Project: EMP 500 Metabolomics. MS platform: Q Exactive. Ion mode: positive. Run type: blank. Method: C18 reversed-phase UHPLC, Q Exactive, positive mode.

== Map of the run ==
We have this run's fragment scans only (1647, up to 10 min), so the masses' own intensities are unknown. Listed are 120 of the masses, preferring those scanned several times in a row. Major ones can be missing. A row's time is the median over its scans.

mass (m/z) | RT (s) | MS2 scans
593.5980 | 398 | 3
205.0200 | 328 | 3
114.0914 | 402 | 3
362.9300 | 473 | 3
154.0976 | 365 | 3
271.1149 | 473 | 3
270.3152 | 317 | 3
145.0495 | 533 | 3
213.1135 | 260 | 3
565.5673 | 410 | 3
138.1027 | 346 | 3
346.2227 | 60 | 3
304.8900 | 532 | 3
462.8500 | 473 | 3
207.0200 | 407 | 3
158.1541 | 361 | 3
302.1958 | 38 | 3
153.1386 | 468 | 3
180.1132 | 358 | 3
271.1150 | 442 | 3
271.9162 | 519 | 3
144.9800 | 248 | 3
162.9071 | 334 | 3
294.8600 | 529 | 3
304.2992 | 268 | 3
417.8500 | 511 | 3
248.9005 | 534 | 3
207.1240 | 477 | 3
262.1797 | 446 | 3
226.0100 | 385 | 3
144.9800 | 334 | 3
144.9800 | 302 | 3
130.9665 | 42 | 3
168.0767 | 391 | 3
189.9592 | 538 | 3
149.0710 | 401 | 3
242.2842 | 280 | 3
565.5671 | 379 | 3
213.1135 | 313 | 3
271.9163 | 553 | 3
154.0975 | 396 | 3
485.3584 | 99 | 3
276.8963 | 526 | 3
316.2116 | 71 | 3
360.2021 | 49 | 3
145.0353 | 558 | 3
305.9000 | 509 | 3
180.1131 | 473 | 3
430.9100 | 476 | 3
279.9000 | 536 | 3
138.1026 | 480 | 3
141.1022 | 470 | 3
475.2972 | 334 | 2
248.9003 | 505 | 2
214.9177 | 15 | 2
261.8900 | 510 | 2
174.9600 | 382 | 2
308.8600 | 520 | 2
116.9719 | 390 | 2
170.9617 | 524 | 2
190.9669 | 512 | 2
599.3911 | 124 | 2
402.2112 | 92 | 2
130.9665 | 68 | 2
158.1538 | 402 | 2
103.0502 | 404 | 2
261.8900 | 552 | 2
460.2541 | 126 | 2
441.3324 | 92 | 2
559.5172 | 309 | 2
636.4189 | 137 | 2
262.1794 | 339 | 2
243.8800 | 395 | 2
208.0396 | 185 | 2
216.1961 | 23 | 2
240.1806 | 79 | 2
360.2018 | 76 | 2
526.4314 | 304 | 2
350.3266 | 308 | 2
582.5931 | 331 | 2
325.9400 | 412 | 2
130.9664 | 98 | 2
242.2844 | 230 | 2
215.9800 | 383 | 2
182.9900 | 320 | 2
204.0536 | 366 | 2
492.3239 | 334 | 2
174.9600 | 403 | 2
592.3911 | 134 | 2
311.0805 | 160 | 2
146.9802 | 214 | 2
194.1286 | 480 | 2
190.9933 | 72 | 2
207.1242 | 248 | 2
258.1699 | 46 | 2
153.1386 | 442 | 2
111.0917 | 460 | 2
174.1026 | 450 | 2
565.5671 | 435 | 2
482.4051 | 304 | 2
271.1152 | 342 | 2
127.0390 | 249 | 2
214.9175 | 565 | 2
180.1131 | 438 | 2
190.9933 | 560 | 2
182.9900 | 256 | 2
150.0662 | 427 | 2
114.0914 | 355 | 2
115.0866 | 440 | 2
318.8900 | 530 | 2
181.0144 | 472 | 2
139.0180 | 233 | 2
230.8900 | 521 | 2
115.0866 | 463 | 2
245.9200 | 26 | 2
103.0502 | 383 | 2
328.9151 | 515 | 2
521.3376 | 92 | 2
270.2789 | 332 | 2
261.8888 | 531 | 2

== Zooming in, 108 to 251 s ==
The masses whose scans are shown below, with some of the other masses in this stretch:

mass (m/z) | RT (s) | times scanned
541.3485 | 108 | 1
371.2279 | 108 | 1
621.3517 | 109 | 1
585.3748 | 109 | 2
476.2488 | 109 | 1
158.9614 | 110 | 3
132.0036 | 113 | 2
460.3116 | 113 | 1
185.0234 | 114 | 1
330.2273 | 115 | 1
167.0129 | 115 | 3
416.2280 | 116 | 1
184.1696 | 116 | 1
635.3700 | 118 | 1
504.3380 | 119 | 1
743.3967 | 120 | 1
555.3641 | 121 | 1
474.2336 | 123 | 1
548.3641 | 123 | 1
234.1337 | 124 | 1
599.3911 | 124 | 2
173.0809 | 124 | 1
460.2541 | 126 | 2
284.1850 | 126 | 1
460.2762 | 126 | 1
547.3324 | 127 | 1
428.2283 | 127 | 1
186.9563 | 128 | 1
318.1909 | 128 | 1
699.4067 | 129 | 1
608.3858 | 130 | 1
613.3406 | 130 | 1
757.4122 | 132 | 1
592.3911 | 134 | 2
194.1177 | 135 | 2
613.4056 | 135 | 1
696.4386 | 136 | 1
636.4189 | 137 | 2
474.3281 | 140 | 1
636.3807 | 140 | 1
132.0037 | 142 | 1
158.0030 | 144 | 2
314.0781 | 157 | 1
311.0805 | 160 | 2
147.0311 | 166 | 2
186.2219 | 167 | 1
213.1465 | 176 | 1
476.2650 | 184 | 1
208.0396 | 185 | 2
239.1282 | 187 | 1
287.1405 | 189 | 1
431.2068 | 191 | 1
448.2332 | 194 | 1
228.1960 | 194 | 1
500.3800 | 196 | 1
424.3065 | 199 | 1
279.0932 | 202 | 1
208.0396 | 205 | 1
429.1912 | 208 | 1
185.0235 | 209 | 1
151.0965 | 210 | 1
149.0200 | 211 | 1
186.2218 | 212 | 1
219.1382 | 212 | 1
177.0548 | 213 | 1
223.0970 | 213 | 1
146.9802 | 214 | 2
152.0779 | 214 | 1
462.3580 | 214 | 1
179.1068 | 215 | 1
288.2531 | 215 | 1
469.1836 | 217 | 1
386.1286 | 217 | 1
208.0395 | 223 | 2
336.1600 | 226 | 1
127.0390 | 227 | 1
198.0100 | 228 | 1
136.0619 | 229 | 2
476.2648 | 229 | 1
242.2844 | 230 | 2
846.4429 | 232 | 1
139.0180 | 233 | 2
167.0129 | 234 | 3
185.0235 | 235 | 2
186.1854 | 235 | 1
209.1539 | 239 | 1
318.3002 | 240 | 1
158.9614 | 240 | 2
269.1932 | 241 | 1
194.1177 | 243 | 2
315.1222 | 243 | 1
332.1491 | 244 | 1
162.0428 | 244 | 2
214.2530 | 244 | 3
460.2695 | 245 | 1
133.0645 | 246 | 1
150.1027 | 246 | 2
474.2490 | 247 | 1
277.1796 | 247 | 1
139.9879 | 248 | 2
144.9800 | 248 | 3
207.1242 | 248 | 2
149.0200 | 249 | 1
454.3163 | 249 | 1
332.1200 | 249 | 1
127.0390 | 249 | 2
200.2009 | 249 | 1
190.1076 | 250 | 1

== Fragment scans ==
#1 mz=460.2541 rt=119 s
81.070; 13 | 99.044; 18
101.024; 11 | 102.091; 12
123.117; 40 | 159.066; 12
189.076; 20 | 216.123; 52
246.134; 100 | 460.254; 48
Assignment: C22H38NO9+; most likely C22H37NO9 as [M+H]+. No structure assigned.
Candidates for C22H37NO9 [M+H]+, with the chance of each: COC(=O)CCC(=O)OC1CC(C)(C)N(CCOC(=O)CCC(=O)OCCO)C(C)(C)C1 (in silico) 20%; other 80%
Peak assignments: 460.254 C22H38NO9+ (precursor); 246.134 C11H20NO5+; 216.123 C10H18NO4+; 189.076 C8H13O5+; 159.066 C7H11O4+; 123.117 C9H15+; 102.091 C5H12NO+; 101.024 C4H5O3+; 99.044 C5H7O2+; 81.070 C6H9+

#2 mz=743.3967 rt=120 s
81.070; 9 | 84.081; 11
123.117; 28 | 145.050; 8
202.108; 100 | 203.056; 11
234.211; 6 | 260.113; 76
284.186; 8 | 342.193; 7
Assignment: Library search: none. No confident formula. Small ions: 123.117 C9H15+, 84.081 C5H10N+, 81.070 C6H9+.

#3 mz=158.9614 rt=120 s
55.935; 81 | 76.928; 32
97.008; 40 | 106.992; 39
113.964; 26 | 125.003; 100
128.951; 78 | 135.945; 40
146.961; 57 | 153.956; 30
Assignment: Reads as salt cluster ion.

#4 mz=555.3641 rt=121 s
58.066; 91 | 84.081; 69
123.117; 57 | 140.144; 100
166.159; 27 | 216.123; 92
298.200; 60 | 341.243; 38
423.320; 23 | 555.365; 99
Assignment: C29H51N2O8+; most likely C29H50N2O8 as [M+H]+. No structure assigned.
Peak assignments: 555.365 C29H51N2O8+ (precursor); 423.320 C24H43N2O4+; 341.243 C18H33N2O4+; 298.200 C16H28NO4+; 216.123 C10H18NO4+; 166.159 C11H20N+; 140.144 C9H18N+; 123.117 C9H15+; 84.081 C5H10N+; 58.066 C3H8N+

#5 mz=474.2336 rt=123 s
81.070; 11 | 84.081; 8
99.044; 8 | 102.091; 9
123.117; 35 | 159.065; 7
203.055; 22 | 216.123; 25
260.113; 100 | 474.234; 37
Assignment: Ion formula probably C22H36NO10+.
Peak assignments: 474.234 C22H36NO10+ (precursor); 260.113 C11H18NO6+; 216.123 C10H18NO4+; 203.055 C8H11O6+; 159.065 C7H11O4+; 123.117 C9H15+; 102.091 C5H12NO+; 99.044 C5H7O2+; 84.081 C5H10N+; 81.070 C6H9+

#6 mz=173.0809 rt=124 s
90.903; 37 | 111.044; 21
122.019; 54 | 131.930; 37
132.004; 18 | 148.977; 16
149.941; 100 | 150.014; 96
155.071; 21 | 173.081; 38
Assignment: The ion is C8H13O4+. Some main peaks are unassigned, so the spectrum may be mixed.

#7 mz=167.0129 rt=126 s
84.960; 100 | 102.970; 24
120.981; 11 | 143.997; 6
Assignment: Reads as calcium adduct ion (CaC5H7N2O2+).

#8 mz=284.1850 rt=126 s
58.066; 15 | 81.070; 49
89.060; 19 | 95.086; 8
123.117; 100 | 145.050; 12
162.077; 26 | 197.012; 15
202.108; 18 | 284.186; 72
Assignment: Ion formula probably C15H26NO4+.
Peak assignments: 284.186 C15H26NO4+ (precursor); 202.108 C9H16NO4+; 162.077 C6H12NO4+; 145.050 C6H9O4+; 123.117 C9H15+; 95.086 C7H11+; 81.070 C6H9+

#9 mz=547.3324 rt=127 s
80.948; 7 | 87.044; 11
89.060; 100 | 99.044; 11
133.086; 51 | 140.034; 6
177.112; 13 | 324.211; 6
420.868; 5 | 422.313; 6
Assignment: Likely dodecaethylene glycol, OCCOCCOCCOCCOCCOCCOCCOCCOCCOCCOCCOCCO (C24H50O13, [M+H]+). Class: Organooxygen compounds.
Candidates for C24H50O13 [M+H]+, with the chance of each: dodecaethylene glycol, OCCOCCOCCOCCOCCOCCOCCOCCOCCOCCOCCOCCO 82%; other 18%
Peak assignments: 177.112 C8H17O4+ (*CCOCCOCCOCCO); 133.086 C6H13O3+ (*CCOCCOCCO); 99.044 C5H7O2+; 89.060 C4H9O2+ (*CCOCCO); 87.044 C4H7O2+

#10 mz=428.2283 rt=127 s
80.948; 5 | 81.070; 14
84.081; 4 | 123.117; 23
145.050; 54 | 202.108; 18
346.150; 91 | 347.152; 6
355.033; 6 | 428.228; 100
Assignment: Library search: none. Candidate ion formulas, none certain: C21H34NO8+, score 0.56. Assuming C21H34NO8+: fragment formulas: 346.150 C15H24NO8+, 202.108 C9H16NO4+, 145.050 C6H9O4+, 123.117 C9H15+, 81.070 C6H9+.

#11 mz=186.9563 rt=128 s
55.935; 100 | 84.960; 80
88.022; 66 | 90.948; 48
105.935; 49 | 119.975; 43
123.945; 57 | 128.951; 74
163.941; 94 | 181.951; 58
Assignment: Reads as inorganic or metal-containing ion.

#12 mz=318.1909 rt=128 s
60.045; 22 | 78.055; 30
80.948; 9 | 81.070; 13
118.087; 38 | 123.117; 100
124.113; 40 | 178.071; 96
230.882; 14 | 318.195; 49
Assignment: The ion is C15H28NO6+. A better scan would help confirm this.
Peak assignments: 318.195 C15H28NO6+ (precursor); 178.071 C6H12NO5+; 123.117 C9H15+; 81.070 C6H9+

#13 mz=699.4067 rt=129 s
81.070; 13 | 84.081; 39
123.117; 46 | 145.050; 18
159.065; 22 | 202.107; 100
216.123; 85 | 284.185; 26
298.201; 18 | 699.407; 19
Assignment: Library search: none. No confident formula. Small ions: 123.117 C9H15+, 84.081 C5H10N+, 81.070 C6H9+.

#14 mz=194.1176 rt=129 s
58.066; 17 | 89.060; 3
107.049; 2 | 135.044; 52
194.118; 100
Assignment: C11H16NO2+; most likely C11H16NO2 as [M]+. No structure assigned.
Candidates for C11H16NO2 [M]+, with the chance of each: (4-carboxyphenyl)methyl-trimethylazanium, C[N+](C)(C)Cc1ccc(C(=O)O)cc1 57%; (3-carboxyphenyl)methyl-trimethylazanium, C[N+](C)(C)Cc1cccc(C(=O)O)c1 6%; other 37%
Peak assignments: 194.118 C11H16NO2+ (precursor); 135.044 C8H7O2+; 107.049 C7H7O+; 58.066 C3H8N+

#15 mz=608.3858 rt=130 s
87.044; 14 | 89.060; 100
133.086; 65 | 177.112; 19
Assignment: Formula C26H54O14, ion [M+NH4]+. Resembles HO-PEG13-OH (OCCOCCOCCOCCOCCOCCOCCOCCOCCOCCOCCOCCOCCO) but not peak for peak; possibly an isomer.
Peak assignments: 177.112 C8H17O4+; 133.086 C6H13O3+; 89.060 C4H9O2+; 87.044 C4H7O2+

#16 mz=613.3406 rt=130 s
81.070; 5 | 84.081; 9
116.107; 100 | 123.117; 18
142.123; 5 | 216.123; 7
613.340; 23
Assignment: Comes out with scan 15, and the two masses fit one molecule, C26H54O14, as [M+NH4]+ there and [M+Na]+ here. That would make the ion C26H54NaO14+.

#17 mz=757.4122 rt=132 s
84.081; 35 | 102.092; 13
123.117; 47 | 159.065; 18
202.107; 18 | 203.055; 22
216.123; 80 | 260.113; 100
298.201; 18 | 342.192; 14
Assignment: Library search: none. No confident formula. Small ions: 123.117 C9H15+, 102.092 C5H12NO+, 84.081 C5H10N+.

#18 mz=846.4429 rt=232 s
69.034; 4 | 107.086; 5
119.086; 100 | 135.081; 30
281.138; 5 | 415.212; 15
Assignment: Ion formula probably C48H64NO12+. This ion alone may not settle the call.
Peak assignments: 415.212 C24H31O6+; 281.138 C15H21O5+; 135.081 C9H11O+; 119.086 C9H11+; 107.086 C8H11+; 69.034 C4H5O+

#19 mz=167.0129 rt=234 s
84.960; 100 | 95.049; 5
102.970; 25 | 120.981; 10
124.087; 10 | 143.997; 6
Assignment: Reads as calcium adduct ion (CaC5H7N2O2+).

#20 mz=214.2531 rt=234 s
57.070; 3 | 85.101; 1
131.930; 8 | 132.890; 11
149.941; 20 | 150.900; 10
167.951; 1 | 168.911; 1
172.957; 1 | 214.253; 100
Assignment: Ion formula probably C14H32N+.

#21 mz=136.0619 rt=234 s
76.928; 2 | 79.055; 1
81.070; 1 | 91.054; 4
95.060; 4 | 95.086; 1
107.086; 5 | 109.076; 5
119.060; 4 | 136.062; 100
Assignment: Ion formula probably C5H6N5+.

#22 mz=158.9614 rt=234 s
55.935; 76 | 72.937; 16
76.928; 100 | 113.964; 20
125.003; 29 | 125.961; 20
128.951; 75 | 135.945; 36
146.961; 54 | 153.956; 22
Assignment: Reads as salt cluster ion.

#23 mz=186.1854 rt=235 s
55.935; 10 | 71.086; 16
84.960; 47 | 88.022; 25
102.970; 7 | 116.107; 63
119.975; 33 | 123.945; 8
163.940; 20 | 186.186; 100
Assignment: C11H24NO+; most likely C11H23NO as [M+H]+. No structure assigned.

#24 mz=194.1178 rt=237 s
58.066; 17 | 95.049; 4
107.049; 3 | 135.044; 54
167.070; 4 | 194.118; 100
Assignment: C11H16NO2+; most likely C11H16NO2 as [M]+. No structure assigned.
Candidates for C11H16NO2 [M]+, with the chance of each: (4-carboxyphenyl)methyl-trimethylazanium, C[N+](C)(C)Cc1ccc(C(=O)O)cc1 57%; (3-carboxyphenyl)methyl-trimethylazanium, C[N+](C)(C)Cc1cccc(C(=O)O)c1 6%; other 37%
Peak assignments: 194.118 C11H16NO2+ (precursor); 135.044 C8H7O2+; 107.049 C7H7O+; 95.049 C6H7O+; 58.066 C3H8N+

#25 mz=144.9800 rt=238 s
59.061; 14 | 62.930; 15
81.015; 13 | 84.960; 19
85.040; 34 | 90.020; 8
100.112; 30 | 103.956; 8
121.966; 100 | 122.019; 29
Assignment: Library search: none. No confident formula. Losses from the precursor: C2H4O2 to 84.960.

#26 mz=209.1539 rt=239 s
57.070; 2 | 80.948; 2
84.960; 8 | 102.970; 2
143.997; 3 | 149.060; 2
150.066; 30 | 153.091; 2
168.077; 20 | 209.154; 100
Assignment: The ion is C13H21O2+. A better scan would help confirm this.

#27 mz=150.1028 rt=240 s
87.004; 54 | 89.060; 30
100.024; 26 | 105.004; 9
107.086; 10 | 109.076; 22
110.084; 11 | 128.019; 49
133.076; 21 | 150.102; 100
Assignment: Ion formula probably C8H12N3+. This spectrum alone may not be enough to confirm it.

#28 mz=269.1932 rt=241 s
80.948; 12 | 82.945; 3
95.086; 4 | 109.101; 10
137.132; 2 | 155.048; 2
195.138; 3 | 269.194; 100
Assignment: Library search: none. No confident formula. Small ions: 137.132 C10H17+, 109.101 C8H13+, 95.086 C7H11+.

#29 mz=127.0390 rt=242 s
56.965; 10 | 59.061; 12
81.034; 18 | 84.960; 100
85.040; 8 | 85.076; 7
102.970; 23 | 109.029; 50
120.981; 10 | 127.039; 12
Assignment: Ion formula probably C6H7O3+.

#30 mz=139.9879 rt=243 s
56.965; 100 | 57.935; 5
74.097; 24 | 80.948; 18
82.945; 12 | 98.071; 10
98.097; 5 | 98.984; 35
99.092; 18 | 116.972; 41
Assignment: Reads as inorganic or metal-containing ion. A better scan would help confirm this.

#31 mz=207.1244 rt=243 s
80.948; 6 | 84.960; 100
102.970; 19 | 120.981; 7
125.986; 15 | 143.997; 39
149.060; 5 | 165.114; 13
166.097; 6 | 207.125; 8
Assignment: Ion formula probably C10H15N4O+. This ion alone may not settle the call. Some main peaks are unassigned, so the spectrum may be mixed.

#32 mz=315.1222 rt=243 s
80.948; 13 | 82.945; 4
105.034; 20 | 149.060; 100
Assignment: [M+H]+ of C18H18O5; best candidate, uncertain: Diethylene glycol dibenzoate, O=C(OCCOCCOC(=O)c1ccccc1)c1ccccc1.
Candidates for C18H18O5 [M+H]+, with the chance of each: Diethylene glycol dibenzoate, O=C(OCCOCCOC(=O)c1ccccc1)c1ccccc1 51%; other 49%
Peak assignments: 149.060 C9H9O2+; 105.034 C7H5O+

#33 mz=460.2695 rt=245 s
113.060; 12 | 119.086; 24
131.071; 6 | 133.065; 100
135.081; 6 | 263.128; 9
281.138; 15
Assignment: Ion formula probably C26H38NO6+.
Peak assignments: 281.138 C15H21O5+; 263.128 C15H19O4+; 135.081 C9H11O+; 133.065 C9H9O+; 131.071 C6H11O3+; 119.086 C9H11+; 113.060 C6H9O2+

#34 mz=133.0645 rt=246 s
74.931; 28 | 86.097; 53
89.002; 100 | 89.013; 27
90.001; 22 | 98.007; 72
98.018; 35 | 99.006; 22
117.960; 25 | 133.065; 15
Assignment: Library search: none. No confident formula. Small ions: 86.097 C5H12N+.

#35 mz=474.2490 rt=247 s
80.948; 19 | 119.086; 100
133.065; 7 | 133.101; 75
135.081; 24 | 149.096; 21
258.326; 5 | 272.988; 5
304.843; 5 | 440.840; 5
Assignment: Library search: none. Candidate ion formulas, none certain: C26H36NO7+, score 0.37. Small ions: 133.101 C10H13+, 119.086 C9H11+.

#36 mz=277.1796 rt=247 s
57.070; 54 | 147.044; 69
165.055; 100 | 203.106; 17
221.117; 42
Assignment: Likely 3,5-Di-tert-butyl-4-hydroxycinnamic acid, (E)-, CC(C)(C)c1cc(C=CC(=O)O)cc(C(C)(C)C)c1O (C17H24O3, [M+H]+). Class: Cinnamic acids and derivatives.
Candidates for C17H24O3 [M+H]+, with the chance of each: 3,5-Di-tert-butyl-4-hydroxycinnamic acid, (E)-, CC(C)(C)c1cc(C=CC(=O)O)cc(C(C)(C)C)c1O 71%; 6,8-ditert-butyl-2-hydroxy-2,3-dihydrochromen-4-one, CC(C)(C)c1cc2c(c(C(C)(C)C)c1)OC(O)CC2=O 4%; other 25%
Peak assignments: 221.117 C13H17O3+ (*c1cc(C=CC(=O)O)cc(C(C)(C)C)c1O); 203.106 C13H15O2+; 165.055 C9H9O3+; 147.044 C9H7O2+ coumaroyl acylium; 57.070 C4H9+ (*C(C)(C)C)

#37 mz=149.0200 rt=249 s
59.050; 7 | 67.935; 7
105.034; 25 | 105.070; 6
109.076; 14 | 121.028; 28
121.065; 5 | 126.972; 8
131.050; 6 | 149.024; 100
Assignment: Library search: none. No confident formula.

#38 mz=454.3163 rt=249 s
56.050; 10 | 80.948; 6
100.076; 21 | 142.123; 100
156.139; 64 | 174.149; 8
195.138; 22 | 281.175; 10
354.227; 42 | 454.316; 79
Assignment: C25H44NO6+; most likely C25H43NO6 as [M+H]+. No structure assigned.
Peak assignments: 454.316 C25H44NO6+ (precursor); 354.227 C19H32NO5+; 281.175 C16H25O4+; 195.138 C12H19O2+; 174.149 C9H20NO2+; 156.139 C9H18NO+; 142.123 C8H16NO+; 100.076 C5H10NO+; 56.050 C3H6N+

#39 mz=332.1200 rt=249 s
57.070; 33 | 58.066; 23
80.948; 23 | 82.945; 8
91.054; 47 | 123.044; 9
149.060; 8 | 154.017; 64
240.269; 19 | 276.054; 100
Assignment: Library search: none. No confident formula. Small ions: 91.054 C7H7+, 58.066 C3H8N+, 57.070 C4H9+.

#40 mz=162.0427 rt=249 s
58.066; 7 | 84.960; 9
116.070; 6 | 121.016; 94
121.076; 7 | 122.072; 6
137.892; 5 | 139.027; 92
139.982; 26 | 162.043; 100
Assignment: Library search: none. No confident formula. Small ions: 58.066 C3H8N+.

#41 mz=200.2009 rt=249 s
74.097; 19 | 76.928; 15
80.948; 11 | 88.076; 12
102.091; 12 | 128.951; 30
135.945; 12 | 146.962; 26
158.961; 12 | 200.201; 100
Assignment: C12H26NO+; most likely C12H25NO as [M+H]+. No structure assigned.

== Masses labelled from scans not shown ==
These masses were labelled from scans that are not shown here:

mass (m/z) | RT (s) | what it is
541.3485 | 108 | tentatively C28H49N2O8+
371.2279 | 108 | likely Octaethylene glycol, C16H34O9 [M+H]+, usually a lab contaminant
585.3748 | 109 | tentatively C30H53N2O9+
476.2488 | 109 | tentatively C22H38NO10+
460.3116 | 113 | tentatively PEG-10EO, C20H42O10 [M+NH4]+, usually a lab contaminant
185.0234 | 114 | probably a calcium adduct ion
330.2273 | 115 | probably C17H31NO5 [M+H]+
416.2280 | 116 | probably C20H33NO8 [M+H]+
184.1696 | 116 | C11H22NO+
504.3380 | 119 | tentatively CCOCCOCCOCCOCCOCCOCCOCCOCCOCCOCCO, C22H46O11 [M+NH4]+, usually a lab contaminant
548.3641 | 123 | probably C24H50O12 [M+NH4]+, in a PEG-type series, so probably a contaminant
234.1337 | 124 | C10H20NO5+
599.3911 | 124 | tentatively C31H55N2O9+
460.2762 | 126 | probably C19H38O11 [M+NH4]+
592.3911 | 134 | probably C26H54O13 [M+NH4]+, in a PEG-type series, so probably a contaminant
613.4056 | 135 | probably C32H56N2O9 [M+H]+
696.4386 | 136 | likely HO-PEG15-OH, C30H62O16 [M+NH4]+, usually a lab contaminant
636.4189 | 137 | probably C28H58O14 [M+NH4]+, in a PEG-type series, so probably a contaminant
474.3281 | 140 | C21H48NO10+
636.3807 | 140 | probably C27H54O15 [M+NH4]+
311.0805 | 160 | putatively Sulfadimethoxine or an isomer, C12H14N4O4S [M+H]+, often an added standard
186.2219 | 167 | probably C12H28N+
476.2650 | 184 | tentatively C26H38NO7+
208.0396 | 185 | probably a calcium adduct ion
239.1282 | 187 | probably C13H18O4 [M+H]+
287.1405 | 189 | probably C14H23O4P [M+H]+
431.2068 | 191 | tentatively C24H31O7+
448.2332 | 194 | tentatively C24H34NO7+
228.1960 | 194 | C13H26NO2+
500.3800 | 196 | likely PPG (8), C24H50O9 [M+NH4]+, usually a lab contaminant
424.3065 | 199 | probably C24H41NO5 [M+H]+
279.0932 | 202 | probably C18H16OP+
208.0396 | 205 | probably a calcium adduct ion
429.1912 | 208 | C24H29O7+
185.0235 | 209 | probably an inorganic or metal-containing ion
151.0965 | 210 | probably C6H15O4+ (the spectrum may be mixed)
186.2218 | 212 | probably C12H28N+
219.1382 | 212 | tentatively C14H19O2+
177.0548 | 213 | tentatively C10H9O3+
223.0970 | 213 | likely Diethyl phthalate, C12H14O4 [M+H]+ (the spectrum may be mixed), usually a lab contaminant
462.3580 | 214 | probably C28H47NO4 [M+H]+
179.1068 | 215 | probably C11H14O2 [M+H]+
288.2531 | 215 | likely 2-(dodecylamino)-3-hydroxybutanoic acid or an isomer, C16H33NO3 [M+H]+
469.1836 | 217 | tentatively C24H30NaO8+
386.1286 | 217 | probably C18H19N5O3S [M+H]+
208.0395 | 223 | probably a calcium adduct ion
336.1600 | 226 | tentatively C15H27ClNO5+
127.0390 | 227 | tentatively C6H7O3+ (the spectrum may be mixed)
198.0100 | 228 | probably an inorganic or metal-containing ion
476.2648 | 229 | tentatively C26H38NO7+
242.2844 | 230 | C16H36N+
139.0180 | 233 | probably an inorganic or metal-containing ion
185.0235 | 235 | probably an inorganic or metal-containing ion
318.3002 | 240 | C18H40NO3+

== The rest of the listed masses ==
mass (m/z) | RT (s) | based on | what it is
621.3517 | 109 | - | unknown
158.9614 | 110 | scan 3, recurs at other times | probably a salt cluster ion (perhaps background, or a peak's tail)
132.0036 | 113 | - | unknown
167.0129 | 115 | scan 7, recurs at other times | probably a calcium adduct ion (perhaps background, or a peak's tail)
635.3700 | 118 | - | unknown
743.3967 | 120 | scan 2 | unknown
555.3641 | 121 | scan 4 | probably C29H50N2O8 [M+H]+
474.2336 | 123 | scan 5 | tentatively C22H36NO10+
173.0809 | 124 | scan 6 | probably C8H13O4+ (the spectrum may be mixed)
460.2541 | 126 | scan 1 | probably C22H37NO9 [M+H]+
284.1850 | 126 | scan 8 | tentatively C15H26NO4+
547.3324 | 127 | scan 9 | likely dodecaethylene glycol, C24H50O13 [M+H]+, usually a lab contaminant
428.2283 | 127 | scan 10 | unknown
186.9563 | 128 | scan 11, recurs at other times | probably an inorganic or metal-containing ion (perhaps background, or a peak's tail)
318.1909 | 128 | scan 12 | probably C15H28NO6+
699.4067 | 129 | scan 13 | unknown
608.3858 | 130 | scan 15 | tentatively HO-PEG13-OH or an isomer, C26H54O14 [M+NH4]+, usually a lab contaminant
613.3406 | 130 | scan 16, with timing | probably [M+Na]+ of the molecule that gives 608.3858 (tentatively HO-PEG13-OH or an isomer), usually a lab contaminant
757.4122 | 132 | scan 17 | unknown
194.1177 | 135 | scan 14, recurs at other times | probably C11H16NO2 [M]+ (perhaps background, or a peak's tail)
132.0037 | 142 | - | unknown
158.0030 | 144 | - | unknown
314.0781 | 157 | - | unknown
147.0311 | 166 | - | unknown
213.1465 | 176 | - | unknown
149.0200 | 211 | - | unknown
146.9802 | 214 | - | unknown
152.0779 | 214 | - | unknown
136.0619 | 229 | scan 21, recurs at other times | tentatively C5H6N5+ (perhaps background, or a peak's tail)
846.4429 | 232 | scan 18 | tentatively C48H64NO12+
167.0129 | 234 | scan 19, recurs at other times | probably a calcium adduct ion (perhaps background, or a peak's tail)
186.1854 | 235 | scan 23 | probably C11H23NO [M+H]+
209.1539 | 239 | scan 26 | probably C13H21O2+
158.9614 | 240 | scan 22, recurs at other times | probably a salt cluster ion (perhaps background, or a peak's tail)
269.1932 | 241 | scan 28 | unknown
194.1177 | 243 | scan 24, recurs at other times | probably C11H16NO2 [M]+ (perhaps background, or a peak's tail)
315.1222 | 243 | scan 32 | tentatively Diethylene glycol dibenzoate, C18H18O5 [M+H]+, usually a lab contaminant
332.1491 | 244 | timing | probably [M+NH4]+ of the molecule that gives 315.1222 (tentatively Diethylene glycol dibenzoate), usually a lab contaminant
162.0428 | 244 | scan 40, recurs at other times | unknown (perhaps background, or a peak's tail)
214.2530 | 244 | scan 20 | tentatively C14H32N+
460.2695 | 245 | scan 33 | tentatively C26H38NO6+
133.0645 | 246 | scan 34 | unknown
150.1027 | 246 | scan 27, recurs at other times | tentatively C8H12N3+ (perhaps background, or a peak's tail)
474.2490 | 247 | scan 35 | unknown
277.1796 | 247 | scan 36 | likely 3,5-Di-tert-butyl-4-hydroxycinnamic acid, (E)-, C17H24O3 [M+H]+, usually a lab contaminant
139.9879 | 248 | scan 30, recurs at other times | probably an inorganic or metal-containing ion (perhaps background, or a peak's tail)
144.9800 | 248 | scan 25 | unknown
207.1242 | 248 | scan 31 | tentatively C10H15N4O+ (the spectrum may be mixed)
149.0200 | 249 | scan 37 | unknown
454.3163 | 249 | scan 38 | probably C25H43NO6 [M+H]+
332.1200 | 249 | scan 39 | unknown
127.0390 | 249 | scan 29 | tentatively C6H7O3+
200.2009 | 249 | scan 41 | probably C12H25NO [M+H]+
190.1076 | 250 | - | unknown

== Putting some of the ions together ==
- At 130 s, 2 masses probably come from one molecule, tentatively HO-PEG13-OH or an isomer (C26H54O14), usually a lab contaminant: 608.3858 [M+NH4]+ and 613.3406 [M+Na]+.
- At 243 s, 2 masses probably come from one molecule, tentatively Diethylene glycol dibenzoate (C18H18O5), usually a lab contaminant: 315.1222 [M+H]+ and 332.1491 [M+NH4]+.